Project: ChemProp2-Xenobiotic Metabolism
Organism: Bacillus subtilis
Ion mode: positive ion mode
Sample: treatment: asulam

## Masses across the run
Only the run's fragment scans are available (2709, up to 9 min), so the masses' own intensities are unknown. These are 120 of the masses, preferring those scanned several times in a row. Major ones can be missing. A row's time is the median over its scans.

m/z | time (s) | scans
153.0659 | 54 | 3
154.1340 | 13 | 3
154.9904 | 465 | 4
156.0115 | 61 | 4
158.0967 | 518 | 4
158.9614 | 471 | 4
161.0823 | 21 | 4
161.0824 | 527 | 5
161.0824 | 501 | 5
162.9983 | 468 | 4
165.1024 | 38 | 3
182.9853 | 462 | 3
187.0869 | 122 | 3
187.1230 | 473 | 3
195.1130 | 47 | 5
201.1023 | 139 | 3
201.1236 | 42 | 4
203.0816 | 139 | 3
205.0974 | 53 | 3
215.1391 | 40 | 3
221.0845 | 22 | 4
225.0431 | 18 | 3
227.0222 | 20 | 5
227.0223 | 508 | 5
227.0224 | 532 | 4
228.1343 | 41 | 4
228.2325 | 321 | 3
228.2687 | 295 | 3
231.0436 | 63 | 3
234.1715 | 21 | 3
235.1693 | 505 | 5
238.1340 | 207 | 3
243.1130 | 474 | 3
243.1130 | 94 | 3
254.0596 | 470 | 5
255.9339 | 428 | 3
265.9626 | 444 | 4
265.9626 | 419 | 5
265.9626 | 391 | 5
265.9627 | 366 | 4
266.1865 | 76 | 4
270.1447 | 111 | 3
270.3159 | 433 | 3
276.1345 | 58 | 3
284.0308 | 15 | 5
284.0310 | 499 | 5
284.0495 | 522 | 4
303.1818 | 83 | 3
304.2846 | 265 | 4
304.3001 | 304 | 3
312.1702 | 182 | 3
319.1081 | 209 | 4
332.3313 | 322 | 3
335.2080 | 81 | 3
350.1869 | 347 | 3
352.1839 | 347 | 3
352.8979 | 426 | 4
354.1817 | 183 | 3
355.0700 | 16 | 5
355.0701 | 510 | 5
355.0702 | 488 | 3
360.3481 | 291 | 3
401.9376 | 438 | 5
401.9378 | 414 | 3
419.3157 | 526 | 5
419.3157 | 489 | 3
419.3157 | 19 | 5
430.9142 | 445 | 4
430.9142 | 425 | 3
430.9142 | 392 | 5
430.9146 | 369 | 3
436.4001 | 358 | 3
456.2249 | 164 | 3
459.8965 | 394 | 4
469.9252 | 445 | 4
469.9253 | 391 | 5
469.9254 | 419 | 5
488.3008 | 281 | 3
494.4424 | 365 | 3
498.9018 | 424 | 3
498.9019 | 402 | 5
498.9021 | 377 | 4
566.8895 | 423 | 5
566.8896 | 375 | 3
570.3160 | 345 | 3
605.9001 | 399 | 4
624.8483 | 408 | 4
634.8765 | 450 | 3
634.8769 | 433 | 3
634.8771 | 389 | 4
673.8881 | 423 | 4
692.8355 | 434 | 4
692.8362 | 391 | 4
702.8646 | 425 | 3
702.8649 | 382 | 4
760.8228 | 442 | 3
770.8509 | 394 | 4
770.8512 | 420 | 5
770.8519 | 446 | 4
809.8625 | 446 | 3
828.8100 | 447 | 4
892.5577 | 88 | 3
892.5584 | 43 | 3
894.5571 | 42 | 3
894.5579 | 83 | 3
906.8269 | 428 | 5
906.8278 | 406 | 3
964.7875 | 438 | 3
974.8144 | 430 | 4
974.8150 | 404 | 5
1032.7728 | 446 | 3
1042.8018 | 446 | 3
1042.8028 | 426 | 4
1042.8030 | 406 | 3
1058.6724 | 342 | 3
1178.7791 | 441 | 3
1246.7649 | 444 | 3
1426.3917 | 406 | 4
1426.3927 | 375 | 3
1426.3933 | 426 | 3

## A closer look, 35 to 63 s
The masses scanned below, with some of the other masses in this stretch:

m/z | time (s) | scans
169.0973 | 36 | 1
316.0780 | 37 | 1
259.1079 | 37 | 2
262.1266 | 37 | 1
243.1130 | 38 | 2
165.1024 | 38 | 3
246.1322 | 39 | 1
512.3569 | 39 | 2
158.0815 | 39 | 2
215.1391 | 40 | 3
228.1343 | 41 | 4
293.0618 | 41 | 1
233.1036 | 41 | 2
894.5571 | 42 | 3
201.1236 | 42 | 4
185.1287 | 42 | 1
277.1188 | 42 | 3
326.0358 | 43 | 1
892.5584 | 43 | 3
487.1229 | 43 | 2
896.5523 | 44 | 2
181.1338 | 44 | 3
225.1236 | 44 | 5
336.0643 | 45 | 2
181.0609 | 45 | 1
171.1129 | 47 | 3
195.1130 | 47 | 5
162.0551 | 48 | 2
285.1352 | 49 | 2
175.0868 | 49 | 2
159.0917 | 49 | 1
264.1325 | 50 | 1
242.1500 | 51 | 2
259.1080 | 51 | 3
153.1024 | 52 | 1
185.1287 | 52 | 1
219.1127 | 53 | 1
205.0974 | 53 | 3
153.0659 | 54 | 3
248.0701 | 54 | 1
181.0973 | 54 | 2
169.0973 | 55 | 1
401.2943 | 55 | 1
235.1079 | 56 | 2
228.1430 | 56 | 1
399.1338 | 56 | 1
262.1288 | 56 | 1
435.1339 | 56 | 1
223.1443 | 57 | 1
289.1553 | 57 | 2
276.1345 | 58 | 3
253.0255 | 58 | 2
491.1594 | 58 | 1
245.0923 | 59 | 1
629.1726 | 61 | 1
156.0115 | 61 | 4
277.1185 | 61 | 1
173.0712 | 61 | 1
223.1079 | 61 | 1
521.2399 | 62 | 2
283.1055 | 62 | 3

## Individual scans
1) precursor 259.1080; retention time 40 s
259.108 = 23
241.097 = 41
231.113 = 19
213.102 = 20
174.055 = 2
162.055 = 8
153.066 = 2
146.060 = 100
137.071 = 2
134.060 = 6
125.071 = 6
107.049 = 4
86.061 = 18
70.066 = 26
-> Likely formula C14H14N2O3 ([M+H]+, ion C14H15N2O3+). (p = 0.80).
Peaks:
  70.066: C4H8N+
  86.061: C4H8NO+
  125.071: C6H9N2O+
  134.060: C8H8NO+
  146.060: C9H8NO+
  162.055: C9H8NO2+ (C5H7NO lost)
  213.102: C13H13N2O+ (CH2O2 lost)
  231.113: C13H15N2O2+ (CO lost)
  241.097: C14H13N2O2+ (H2O lost)
  259.108: C14H15N2O3+ (precursor)
Candidates for C14H14N2O3 [M+H]+, with the chance of each:
  O=C1NC(=Cc2ccc(O)cc2)C(=O)N2CCCC12 (in silico) 0.13
  O=C1C(=Cc2ccccc2)NC(=O)C2(O)CCCN12 0.03
  other 0.84

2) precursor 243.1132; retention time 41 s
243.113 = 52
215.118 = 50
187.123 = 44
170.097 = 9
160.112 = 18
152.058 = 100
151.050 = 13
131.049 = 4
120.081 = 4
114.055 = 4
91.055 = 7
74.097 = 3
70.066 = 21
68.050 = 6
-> Composition C14H15N2O2+; not identified further. (p = 1.00).
Peaks:
  68.050: C4H6N+
  70.066: C4H8N+
  91.055: C7H7+
  114.055: C5H8NO2+
  120.081: C8H10N+
  151.050: C7H7N2O2+ (C7H8 lost)
  152.058: C7H8N2O2+•
  160.112: C11H14N+ (C3HNO2 lost)
  170.097: C12H12N+ (C2H3NO2 lost)
  187.123: C12H15N2+ (C2O2 lost)
  215.118: C13H15N2O+ (CO lost)
  243.113: C14H15N2O2+ (precursor)

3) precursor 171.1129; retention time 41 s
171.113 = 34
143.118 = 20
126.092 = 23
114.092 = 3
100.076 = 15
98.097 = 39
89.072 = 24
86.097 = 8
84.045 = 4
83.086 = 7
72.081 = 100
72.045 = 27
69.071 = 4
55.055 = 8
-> Composition C8H15N2O2+; not identified further. (p = 1.00).
Peaks:
  55.055: C4H7+
  72.045: C3H6NO+ (C5H9NO lost)
  72.081: C4H10N+ (C4H5NO2 lost)
  83.086: C6H11+ (C2H4N2O2 lost)
  86.097: C5H12N+ (C3H3NO2 lost)
  89.072: C3H9N2O+ (C5H6O lost)
  98.097: C6H12N+ (C2H3NO2 lost)
  100.076: C5H10NO+ (C3H5NO lost)
  126.092: C7H12NO+ (CH3NO lost)
  143.118: C7H15N2O+ (CO lost)
  171.113: C8H15N2O2+ (precursor)
Candidates for C8H14N2O2 [M+H]+, with the chance of each:
  2-methyl-5-propan-2-yl-2,5-dihydropyrazine-3,6-diol, CC1N=C(O)C(C(C)C)N=C1O 0.22
  3-(2-methylpropyl)piperazine-2,5-dione, CC(C)CC1NC(=O)CNC1=O 0.04
  other 0.74

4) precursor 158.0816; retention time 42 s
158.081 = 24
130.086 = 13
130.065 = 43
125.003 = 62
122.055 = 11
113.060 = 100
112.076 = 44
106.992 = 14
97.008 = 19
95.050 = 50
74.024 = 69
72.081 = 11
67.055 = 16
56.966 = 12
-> Composition C7H12NO3+; not identified further. (p = 0.98).
Peaks:
  67.055: C5H7+ (C2H5NO3 lost)
  72.081: C4H10N+ (C3H2O3 lost)
  74.024: C2H4NO2+ (C5H8O lost)
  95.050: C6H7O+ (CH5NO2 lost)
  112.076: C6H10NO+ (CH2O2 lost)
  113.060: C6H9O2+ (CH3NO lost)
  130.086: C6H12NO2+ (CO lost)
  158.081: C7H12NO3+ (precursor)

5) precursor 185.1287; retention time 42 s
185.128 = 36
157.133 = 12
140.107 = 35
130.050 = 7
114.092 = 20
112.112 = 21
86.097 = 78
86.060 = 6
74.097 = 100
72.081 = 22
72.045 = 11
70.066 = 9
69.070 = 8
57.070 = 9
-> Composition C9H17N2O2+; not identified further. (p = 1.00). Class: Carboxylic acids and derivatives.
Peaks:
  57.070: C4H9+
  69.070: C5H9+
  70.066: C4H8N+
  72.045: C3H6NO+
  72.081: C4H10N+
  74.097: C4H12N+
  86.060: C4H8NO+ (C5H9NO lost)
  86.097: C5H12N+ (C4H5NO2 lost)
  112.112: C7H14N+ (C2H3NO2 lost)
  114.092: C6H12NO+ (C3H5NO lost)
  140.107: C8H14NO+ (CH3NO lost)
  157.133: C8H17N2O+ (CO lost)
  185.128: C9H17N2O2+ (precursor)
Candidates for C9H16N2O2 [M+H]+, with the chance of each:
  3-methyl-6-(2-methylpropyl)piperazine-2,5-dione, CC(C)CC1NC(=O)C(C)NC1=O 0.16
  3-[(2S)-Butan-2-yl]-6-methylpiperazine-2,5-dione, CCC(C)C1NC(=O)C(C)NC1=O 0.08
  other 0.76

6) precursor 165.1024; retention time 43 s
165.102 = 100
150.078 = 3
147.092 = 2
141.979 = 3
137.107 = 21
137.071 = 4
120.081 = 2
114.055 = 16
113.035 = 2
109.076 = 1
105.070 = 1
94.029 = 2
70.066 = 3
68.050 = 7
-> Composition C9H13N2O+; not identified further. (p = 0.94).
Peaks:
  68.050: C4H6N+ (C5H7NO lost)
  70.066: C4H8N+ (C5H5NO lost)
  94.029: C5H4NO+ (C4H9N lost)
  105.070: C8H9+ (CH4N2O lost)
  109.076: C6H9N2+ (C3H4O lost)
  120.081: C8H10N+ (CH3NO lost)
  137.071: C7H9N2O+ (C2H4 lost)
  137.107: C8H13N2+ (CO lost)
  147.092: C9H11N2+ (H2O lost)
  150.078: C8H10N2O+•
  165.102: C9H13N2O+ (precursor)

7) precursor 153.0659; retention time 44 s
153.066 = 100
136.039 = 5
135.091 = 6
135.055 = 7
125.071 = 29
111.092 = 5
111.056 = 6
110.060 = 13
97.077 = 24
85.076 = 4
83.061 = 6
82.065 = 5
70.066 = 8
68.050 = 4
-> Composition C7H9N2O2+; not identified further. (p = 0.99).
Peaks:
  68.050: C4H6N+ (C3H3NO2 lost)
  70.066: C4H8N+ (C3HNO2 lost)
  82.065: C5H8N+ (C2HNO2 lost)
  83.061: C4H7N2+ (C3H2O2 lost)
  97.077: C5H9N2+ (C2O2 lost)
  110.060: C6H8NO+ (HNCO lost)
  111.056: C5H7N2O+ (C2H2O lost)
  125.071: C6H9N2O+ (CO lost)
  135.055: C7H7N2O+ (H2O lost)
  136.039: C7H6NO2+ (NH3 lost)
  153.066: C7H9N2O2+ (precursor)

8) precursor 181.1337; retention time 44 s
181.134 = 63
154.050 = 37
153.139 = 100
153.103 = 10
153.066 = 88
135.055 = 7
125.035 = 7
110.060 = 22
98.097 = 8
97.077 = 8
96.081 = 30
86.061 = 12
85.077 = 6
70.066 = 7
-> Composition C10H17N2O+; not identified further. (p = 0.99).
Peaks:
  70.066: C4H8N+
  85.077: C4H9N2+ (C6H8O lost)
  86.061: C4H8NO+ (C6H9N lost)
  96.081: C6H10N+ (C4H7NO lost)
  97.077: C5H9N2+ (C5H8O lost)
  98.097: C6H12N+ (C4H5NO lost)
  110.060: C6H8NO+ (C4H9N lost)
  153.103: C8H13N2O+ (C2H4 lost)
  153.139: C9H17N2+ (CO lost)
  181.134: C10H17N2O+ (precursor)

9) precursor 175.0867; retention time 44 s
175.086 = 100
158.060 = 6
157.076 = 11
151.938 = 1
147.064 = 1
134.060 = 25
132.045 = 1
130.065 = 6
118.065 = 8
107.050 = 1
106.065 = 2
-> Composition C10H11N2O+; not identified further. (p = 1.00).
Peaks:
  106.065: C7H8N+ (C3H3NO lost)
  118.065: C8H8N+ (C2H3NO lost)
  130.065: C9H8N+ (CH3NO lost)
  132.045: C8H6NO+ (C2H5N lost)
  134.060: C8H8NO+ (C2H3N lost)
  157.076: C10H9N2+ (H2O lost)
  158.060: C10H8NO+ (NH3 lost)
  175.086: C10H11N2O+ (precursor)

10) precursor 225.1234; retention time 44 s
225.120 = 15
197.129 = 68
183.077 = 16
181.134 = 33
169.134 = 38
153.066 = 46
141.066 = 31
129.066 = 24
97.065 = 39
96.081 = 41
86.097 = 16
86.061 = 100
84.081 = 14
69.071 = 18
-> Composition C11H17N2O3+; not identified further. (p = 0.99).
Peaks:
  69.071: C5H9+
  84.081: C5H10N+
  86.061: C4H8NO+
  86.097: C5H12N+
  96.081: C6H10N+
  97.065: C6H9O+
  129.066: C5H9N2O2+ (C6H8O lost)
  141.066: C6H9N2O2+ (C5H8O lost)
  153.066: C7H9N2O2+ (C4H8O lost)
  169.134: C9H17N2O+ (C2O2 lost)
  181.134: C10H17N2O+ (CO2 lost)
  183.077: C8H11N2O3+ (C3H6 lost)
  197.129: C10H17N2O2+ (CO lost)

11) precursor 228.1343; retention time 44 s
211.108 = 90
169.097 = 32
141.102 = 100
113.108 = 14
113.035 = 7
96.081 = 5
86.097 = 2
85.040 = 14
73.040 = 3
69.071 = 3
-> Likely formula C10H17N3O3 ([M+H]+, ion C10H18N3O3+). (p = 0.90). Class: Carboxylic acids and derivatives.
Peaks:
  85.040: C3H5N2O+
  96.081: C6H10N+
  113.035: C4H5N2O2+
  113.108: C6H13N2+
  141.102: C7H13N2O+ (C3H5NO2 lost)
  169.097: C8H13N2O2+ (C2H5NO lost)
  211.108: C10H15N2O3+ (NH3 lost)
Candidates for C10H17N3O3 [M+H]+, with the chance of each:
  Cordycedipeptide A, CCC(C)C1NC(=O)C(CC(N)=O)NC1=O 0.39
  CC(C)CC1NC(=O)C(CC(N)=O)NC1=O 0.20
  other 0.41

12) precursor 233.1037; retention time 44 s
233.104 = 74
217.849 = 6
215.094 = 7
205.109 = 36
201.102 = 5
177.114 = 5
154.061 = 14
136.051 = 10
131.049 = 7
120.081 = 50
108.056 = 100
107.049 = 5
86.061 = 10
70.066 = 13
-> Likely formula C11H12N4O2 ([M+H]+, ion C11H13N4O2+). (p = 0.96).
Peaks:
  70.066: C4H8N+
  86.061: C4H8NO+
  107.049: C7H7O+
  108.056: C5H6N3+
  120.081: C8H10N+
  131.049: C9H7O+
  136.051: C6H6N3O+ (C5H7NO lost)
  154.061: C6H8N3O2+ (C5H5N lost)
  205.109: C10H13N4O+ (CO lost)
  215.094: C11H11N4O+ (H2O lost)
  233.104: C11H13N4O2+ (precursor)
Candidates for C11H12N4O2 [M+H]+, with the chance of each:
  O=C1C(=Cc2cnc[nH]2)N=C(O)C2CCCN12 (in silico) 0.21
  other 0.79

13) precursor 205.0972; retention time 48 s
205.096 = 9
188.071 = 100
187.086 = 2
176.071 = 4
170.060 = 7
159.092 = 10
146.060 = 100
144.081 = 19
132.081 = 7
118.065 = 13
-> Tryptophan, C11H12N2O2, [M+H]+, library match (level 2). SMILES NC(Cc1c[nH]c2ccccc12)C(=O)O Alternative with the same formula: O=C(O)CNCc1c[nH]c2ccccc12. (Organoheterocyclic compounds / Indoles and derivatives).
Peaks:
  118.065: C8H8N+ (C3H5NO2 lost)
  132.081: C9H10N+ (C2H3NO2 lost)
  144.081: C10H10N+ (CH3NO2 lost)
  146.060: C9H8NO+ (C2H5NO lost)
  159.092: C10H11N2+ (CH2O2 lost)
  170.060: C11H8NO+ (H2O + NH3 lost)
  188.071: C11H10NO2+ (NH3 lost)
  205.096: C11H13N2O2+ (precursor)

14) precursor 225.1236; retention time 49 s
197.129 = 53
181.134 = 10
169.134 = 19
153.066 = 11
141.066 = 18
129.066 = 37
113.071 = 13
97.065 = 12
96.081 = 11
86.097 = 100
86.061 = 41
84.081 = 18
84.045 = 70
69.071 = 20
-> Composition C11H17N2O3+; not identified further. (p = 0.97).
Peaks:
  69.071: C5H9+
  84.045: C4H6NO+
  84.081: C5H10N+
  86.061: C4H8NO+
  86.097: C5H12N+
  96.081: C6H10N+
  97.065: C6H9O+
  113.071: C5H9N2O+
  129.066: C5H9N2O2+ (C6H8O lost)
  141.066: C6H9N2O2+ (C5H8O lost)
  153.066: C7H9N2O2+ (C4H8O lost)
  169.134: C9H17N2O+ (C2O2 lost)
  181.134: C10H17N2O+ (CO2 lost)
  197.129: C10H17N2O2+ (CO lost)

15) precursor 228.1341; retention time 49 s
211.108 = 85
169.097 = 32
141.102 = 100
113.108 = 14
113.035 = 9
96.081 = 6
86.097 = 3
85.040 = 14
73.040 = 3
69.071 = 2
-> Likely formula C10H17N3O3 ([M+H]+, ion C10H18N3O3+). (p = 0.90). Class: Carboxylic acids and derivatives.
Peaks:
  85.040: C3H5N2O+
  96.081: C6H10N+
  113.035: C4H5N2O2+
  113.108: C6H13N2+
  141.102: C7H13N2O+ (C3H5NO2 lost)
  169.097: C8H13N2O2+ (C2H5NO lost)
  211.108: C10H15N2O3+ (NH3 lost)
Candidates for C10H17N3O3 [M+H]+, with the chance of each:
  Cordycedipeptide A, CCC(C)C1NC(=O)C(CC(N)=O)NC1=O 0.39
  CC(C)CC1NC(=O)C(CC(N)=O)NC1=O 0.20
  other 0.41

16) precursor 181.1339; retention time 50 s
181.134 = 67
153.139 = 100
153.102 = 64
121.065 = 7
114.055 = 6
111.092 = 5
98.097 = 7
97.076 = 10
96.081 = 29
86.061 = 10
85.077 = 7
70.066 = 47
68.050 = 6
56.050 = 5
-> Composition C10H17N2O+; not identified further. (p = 1.00). Class: Carboxylic acids and derivatives.
Peaks:
  56.050: C3H6N+
  68.050: C4H6N+
  70.066: C4H8N+
  85.077: C4H9N2+ (C6H8O lost)
  86.061: C4H8NO+ (C6H9N lost)
  96.081: C6H10N+ (C4H7NO lost)
  97.076: C5H9N2+ (C5H8O lost)
  98.097: C6H12N+ (C4H5NO lost)
  111.092: C6H11N2+ (C4H6O lost)
  121.065: C8H9O+ (C2H8N2 lost)
  153.102: C8H13N2O+ (C2H4 lost)
  153.139: C9H17N2+ (CO lost)
  181.134: C10H17N2O+ (precursor)

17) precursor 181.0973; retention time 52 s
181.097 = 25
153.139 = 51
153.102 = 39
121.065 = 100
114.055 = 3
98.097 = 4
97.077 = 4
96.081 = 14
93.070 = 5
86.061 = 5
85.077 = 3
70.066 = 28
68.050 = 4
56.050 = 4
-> Composition C9H13N2O2+; not identified further. (p = 1.00).
Peaks:
  70.066: C4H8N+
  86.061: C4H8NO+ (C5H5NO lost)
  93.070: C7H9+ (C2H4N2O2 lost)
  96.081: C6H10N+ (C3H3NO2 lost)
  97.077: C5H9N2+ (C4H4O2 lost)
  98.097: C6H12N+ (C3HNO2 lost)
  121.065: C8H9O+ (CH4N2O lost)
  153.102: C8H13N2O+ (CO lost)
  181.097: C9H13N2O2+ (precursor)

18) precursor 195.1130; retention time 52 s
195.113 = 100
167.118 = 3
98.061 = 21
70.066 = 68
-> Likely formula C10H14N2O2 ([M+H]+, ion C10H15N2O2+). (p = 0.92). Class: Carboxylic acids and derivatives.
Peaks:
  70.066: C4H8N+
  98.061: C5H8NO+ (C5H7NO lost)
  167.118: C9H15N2O+ (CO lost)
  195.113: C10H15N2O2+ (precursor)
Candidates for C10H14N2O2 [M+H]+, with the chance of each:
  O=C1C2CCCN2C(=O)C2CCCN12 0.43
  other 0.57

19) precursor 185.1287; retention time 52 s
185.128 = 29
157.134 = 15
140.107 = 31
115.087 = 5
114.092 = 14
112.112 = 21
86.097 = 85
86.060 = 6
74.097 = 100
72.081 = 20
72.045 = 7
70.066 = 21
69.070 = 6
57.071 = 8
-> Composition C9H17N2O2+; not identified further. (p = 1.00). Class: Carboxylic acids and derivatives.
Peaks:
  57.071: C4H9+
  69.070: C5H9+
  70.066: C4H8N+
  72.045: C3H6NO+
  72.081: C4H10N+
  74.097: C4H12N+
  86.060: C4H8NO+ (C5H9NO lost)
  86.097: C5H12N+ (C4H5NO2 lost)
  112.112: C7H14N+ (C2H3NO2 lost)
  114.092: C6H12NO+ (C3H5NO lost)
  115.087: C5H11N2O+ (C4H6O lost)
  140.107: C8H14NO+ (CH3NO lost)
  157.134: C8H17N2O+ (CO lost)
  185.128: C9H17N2O2+ (precursor)
Candidates for C9H16N2O2 [M+H]+, with the chance of each:
  3-methyl-6-(2-methylpropyl)piperazine-2,5-dione, CC(C)CC1NC(=O)C(C)NC1=O 0.16
  3-[(2S)-Butan-2-yl]-6-methylpiperazine-2,5-dione, CCC(C)C1NC(=O)C(C)NC1=O 0.08
  other 0.76

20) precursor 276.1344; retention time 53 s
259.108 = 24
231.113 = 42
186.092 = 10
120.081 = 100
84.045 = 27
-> Composition C14H18N3O3+; not identified further. (p = 1.00). Class: Carboxylic acids and derivatives.
Peaks:
  84.045: C4H6NO+
  120.081: C8H10N+
  186.092: C12H12NO+ (C2H6N2O2 lost)
  231.113: C13H15N2O2+ (CH3NO lost)
  259.108: C14H15N2O3+ (NH3 lost)

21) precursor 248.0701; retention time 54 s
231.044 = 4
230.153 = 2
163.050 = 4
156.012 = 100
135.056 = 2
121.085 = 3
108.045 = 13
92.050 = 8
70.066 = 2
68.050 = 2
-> C8H10N2O4S, seen as [M+NH4]+; assigned to Asulam, COC(=O)NS(=O)(=O)c1ccc(N)cc1. (p = 0.96).
Peaks:
  92.050: C6H6N+ from *c1ccc(N)cc1
  108.045: C6H6NO+
  156.012: C6H6NO2S+ from *S(=O)(=O)c1ccc(N)cc1
Candidates for C8H10N2O4S [M+NH4]+, with the chance of each:
  Asulam, COC(=O)NS(=O)(=O)c1ccc(N)cc1 0.96
  other 0.04

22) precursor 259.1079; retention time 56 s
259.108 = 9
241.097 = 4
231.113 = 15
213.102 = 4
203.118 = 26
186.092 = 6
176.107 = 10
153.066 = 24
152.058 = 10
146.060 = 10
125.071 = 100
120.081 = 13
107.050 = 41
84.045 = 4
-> Composition C14H15N2O3+; not identified further. (p = 0.99). Class: Carboxylic acids and derivatives.
Peaks:
  84.045: C4H6NO+
  107.050: C7H7O+
  120.081: C8H10N+
  125.071: C6H9N2O+
  146.060: C9H8NO+
  153.066: C7H9N2O2+
  176.107: C11H14NO+ (C3HNO2 lost)
  186.092: C12H12NO+ (C2H3NO2 lost)
  203.118: C12H15N2O+ (C2O2 lost)
  213.102: C13H13N2O+ (CH2O2 lost)
  231.113: C13H15N2O2+ (CO lost)
  259.108: C14H15N2O3+ (precursor)

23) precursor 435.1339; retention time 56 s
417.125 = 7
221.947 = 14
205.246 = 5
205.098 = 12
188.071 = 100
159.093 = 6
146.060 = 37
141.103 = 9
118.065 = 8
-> By mass alone: 146.060 C9H8NO+, 141.103 C7H13N2O+. Formula: undetermined. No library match.

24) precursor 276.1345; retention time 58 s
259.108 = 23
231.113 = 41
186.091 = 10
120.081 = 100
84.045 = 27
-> Composition C14H18N3O3+; not identified further. (p = 1.00). Class: Carboxylic acids and derivatives.
Peaks:
  84.045: C4H6NO+
  120.081: C8H10N+
  186.091: C12H12NO+ (C2H6N2O2 lost)
  231.113: C13H15N2O2+ (CH3NO lost)
  259.108: C14H15N2O3+ (NH3 lost)

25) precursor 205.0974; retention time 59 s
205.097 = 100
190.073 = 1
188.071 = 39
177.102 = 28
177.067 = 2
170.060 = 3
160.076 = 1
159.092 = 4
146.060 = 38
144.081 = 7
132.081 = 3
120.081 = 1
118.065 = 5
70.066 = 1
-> Composition C11H13N2O2+; not identified further. May be an in-source fragment. (p = 1.00).
Peaks:
  118.065: C8H8N+ (C3H5NO2 lost)
  132.081: C9H10N+ (C2H3NO2 lost)
  144.081: C10H10N+ (CH3NO2 lost)
  146.060: C9H8NO+ (C2H5NO lost)
  159.092: C10H11N2+ (CH2O2 lost)
  170.060: C11H8NO+ (H2O + NH3 lost)
  177.067: C9H9N2O2+ (C2H4 lost)
  177.102: C10H13N2O+ (CO lost)
  188.071: C11H10NO2+ (NH3 lost)
  205.097: C11H13N2O2+ (precursor)

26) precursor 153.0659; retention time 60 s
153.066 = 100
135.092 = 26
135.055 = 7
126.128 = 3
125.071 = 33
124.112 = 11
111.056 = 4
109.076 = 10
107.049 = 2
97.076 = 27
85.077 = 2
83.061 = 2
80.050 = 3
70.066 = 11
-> Composition C7H9N2O2+; not identified further. (p = 0.99).
Peaks:
  70.066: C4H8N+ (C3HNO2 lost)
  80.050: C5H6N+ (C2H3NO2 lost)
  83.061: C4H7N2+ (C3H2O2 lost)
  97.076: C5H9N2+ (C2O2 lost)
  109.076: C6H9N2+ (CO2 lost)
  111.056: C5H7N2O+ (C2H2O lost)
  125.071: C6H9N2O+ (CO lost)
  135.055: C7H7N2O+ (H2O lost)
  153.066: C7H9N2O2+ (precursor)

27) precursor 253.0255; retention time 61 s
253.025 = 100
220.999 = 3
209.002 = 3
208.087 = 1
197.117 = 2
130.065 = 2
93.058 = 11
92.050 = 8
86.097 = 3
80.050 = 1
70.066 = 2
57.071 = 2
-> Appears at about the same time as scan 21, and the two masses fit one molecule, C8H10N2O4S, as [M+NH4]+ there and [M+Na]+ here. C8H10N2O4S, seen as [M+Na]+; assigned to Asulam, COC(=O)NS(=O)(=O)c1ccc(N)cc1. (p = 0.90). Class: Benzene and substituted derivatives. This ion alone may not settle the call.
Peaks:
  57.071: C4H9+
  70.066: C4H8N+
  80.050: C5H6N+
  92.050: C6H6N+ from *c1ccc(N)cc1
  93.058: C6H7N+•
  220.999: C7H6N2NaO3S+ (CH4O lost)
  253.025: C8H10N2NaO4S+ (precursor)

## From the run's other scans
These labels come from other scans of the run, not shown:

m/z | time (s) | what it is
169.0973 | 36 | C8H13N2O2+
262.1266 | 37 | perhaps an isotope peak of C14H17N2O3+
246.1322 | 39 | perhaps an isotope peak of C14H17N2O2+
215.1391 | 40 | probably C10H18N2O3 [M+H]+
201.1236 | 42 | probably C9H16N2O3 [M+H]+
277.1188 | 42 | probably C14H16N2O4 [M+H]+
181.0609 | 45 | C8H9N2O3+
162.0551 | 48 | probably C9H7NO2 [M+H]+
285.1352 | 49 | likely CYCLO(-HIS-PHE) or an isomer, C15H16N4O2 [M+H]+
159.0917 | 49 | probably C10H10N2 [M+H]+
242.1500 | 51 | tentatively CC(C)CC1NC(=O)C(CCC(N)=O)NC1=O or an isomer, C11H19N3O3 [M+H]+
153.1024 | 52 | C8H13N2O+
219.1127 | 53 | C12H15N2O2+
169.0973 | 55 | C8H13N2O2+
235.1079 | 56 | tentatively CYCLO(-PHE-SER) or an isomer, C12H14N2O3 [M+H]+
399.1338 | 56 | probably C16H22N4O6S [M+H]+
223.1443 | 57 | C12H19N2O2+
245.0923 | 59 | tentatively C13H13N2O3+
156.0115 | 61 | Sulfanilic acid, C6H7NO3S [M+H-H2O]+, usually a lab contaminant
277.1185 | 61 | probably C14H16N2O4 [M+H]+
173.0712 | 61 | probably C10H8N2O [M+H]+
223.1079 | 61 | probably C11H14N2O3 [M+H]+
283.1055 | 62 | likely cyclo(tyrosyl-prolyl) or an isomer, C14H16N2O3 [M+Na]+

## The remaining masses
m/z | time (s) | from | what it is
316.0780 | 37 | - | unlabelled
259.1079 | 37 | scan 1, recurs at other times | probably C14H14N2O3 [M+H]+ (perhaps background, or a peak's tail)
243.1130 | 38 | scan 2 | C14H15N2O2+
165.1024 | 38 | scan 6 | C9H13N2O+
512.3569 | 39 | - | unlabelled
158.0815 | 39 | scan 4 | C7H12NO3+
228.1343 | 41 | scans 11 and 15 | probably C10H17N3O3 [M+H]+
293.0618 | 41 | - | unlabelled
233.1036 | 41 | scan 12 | probably C11H12N4O2 [M+H]+
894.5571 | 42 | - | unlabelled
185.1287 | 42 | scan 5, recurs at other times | C9H17N2O2+ (perhaps background, or a peak's tail)
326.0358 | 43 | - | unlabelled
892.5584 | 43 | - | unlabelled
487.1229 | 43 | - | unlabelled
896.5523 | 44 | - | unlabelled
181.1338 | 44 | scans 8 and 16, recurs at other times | C10H17N2O+ (perhaps background, or a peak's tail)
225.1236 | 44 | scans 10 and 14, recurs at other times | C11H17N2O3+ (perhaps background, or a peak's tail)
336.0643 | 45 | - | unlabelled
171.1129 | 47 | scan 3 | C8H15N2O2+
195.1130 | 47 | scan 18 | probably C10H14N2O2 [M+H]+
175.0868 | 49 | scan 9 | C10H11N2O+
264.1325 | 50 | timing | probably [M+Na]+ of the molecule that gives 242.1500 (tentatively CC(C)CC1NC(=O)C(CCC(N)=O)NC1=O or an isomer)
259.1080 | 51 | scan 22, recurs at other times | C14H15N2O3+ (perhaps background, or a peak's tail)
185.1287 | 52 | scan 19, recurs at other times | C9H17N2O2+ (perhaps background, or a peak's tail)
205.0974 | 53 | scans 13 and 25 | putatively Tryptophan or an isomer, C11H12N2O2 [M+H]+
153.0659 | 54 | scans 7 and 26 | C7H9N2O2+
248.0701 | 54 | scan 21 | Asulam, C8H10N2O4S [M+NH4]+
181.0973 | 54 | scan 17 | C9H13N2O2+
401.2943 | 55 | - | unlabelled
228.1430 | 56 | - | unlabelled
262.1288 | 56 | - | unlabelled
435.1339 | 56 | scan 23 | unlabelled
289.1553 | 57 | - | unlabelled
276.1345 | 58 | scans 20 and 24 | C14H18N3O3+
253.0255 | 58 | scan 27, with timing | probably [M+Na]+ of the molecule that gives 248.0701 (Asulam)
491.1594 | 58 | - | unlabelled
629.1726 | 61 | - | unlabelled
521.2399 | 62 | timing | probably [2M+H]+ of the molecule that gives 283.1055 (likely cyclo(tyrosyl-prolyl) or an isomer)

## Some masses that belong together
- At 51 s, 2 masses probably come from one molecule, tentatively CC(C)CC1NC(=O)C(CCC(N)=O)NC1=O or an isomer (C11H19N3O3): 242.1500 [M+H]+ and 264.1325 [M+Na]+.
- At 54 s, 2 masses probably come from one molecule, Asulam (C8H10N2O4S): 248.0701 [M+NH4]+ and 253.0255 [M+Na]+.
- At 62 s, 2 masses probably come from one molecule, likely cyclo(tyrosyl-prolyl) or an isomer (C14H16N2O3): 283.1055 [M+Na]+ and 521.2399 [2M+H]+.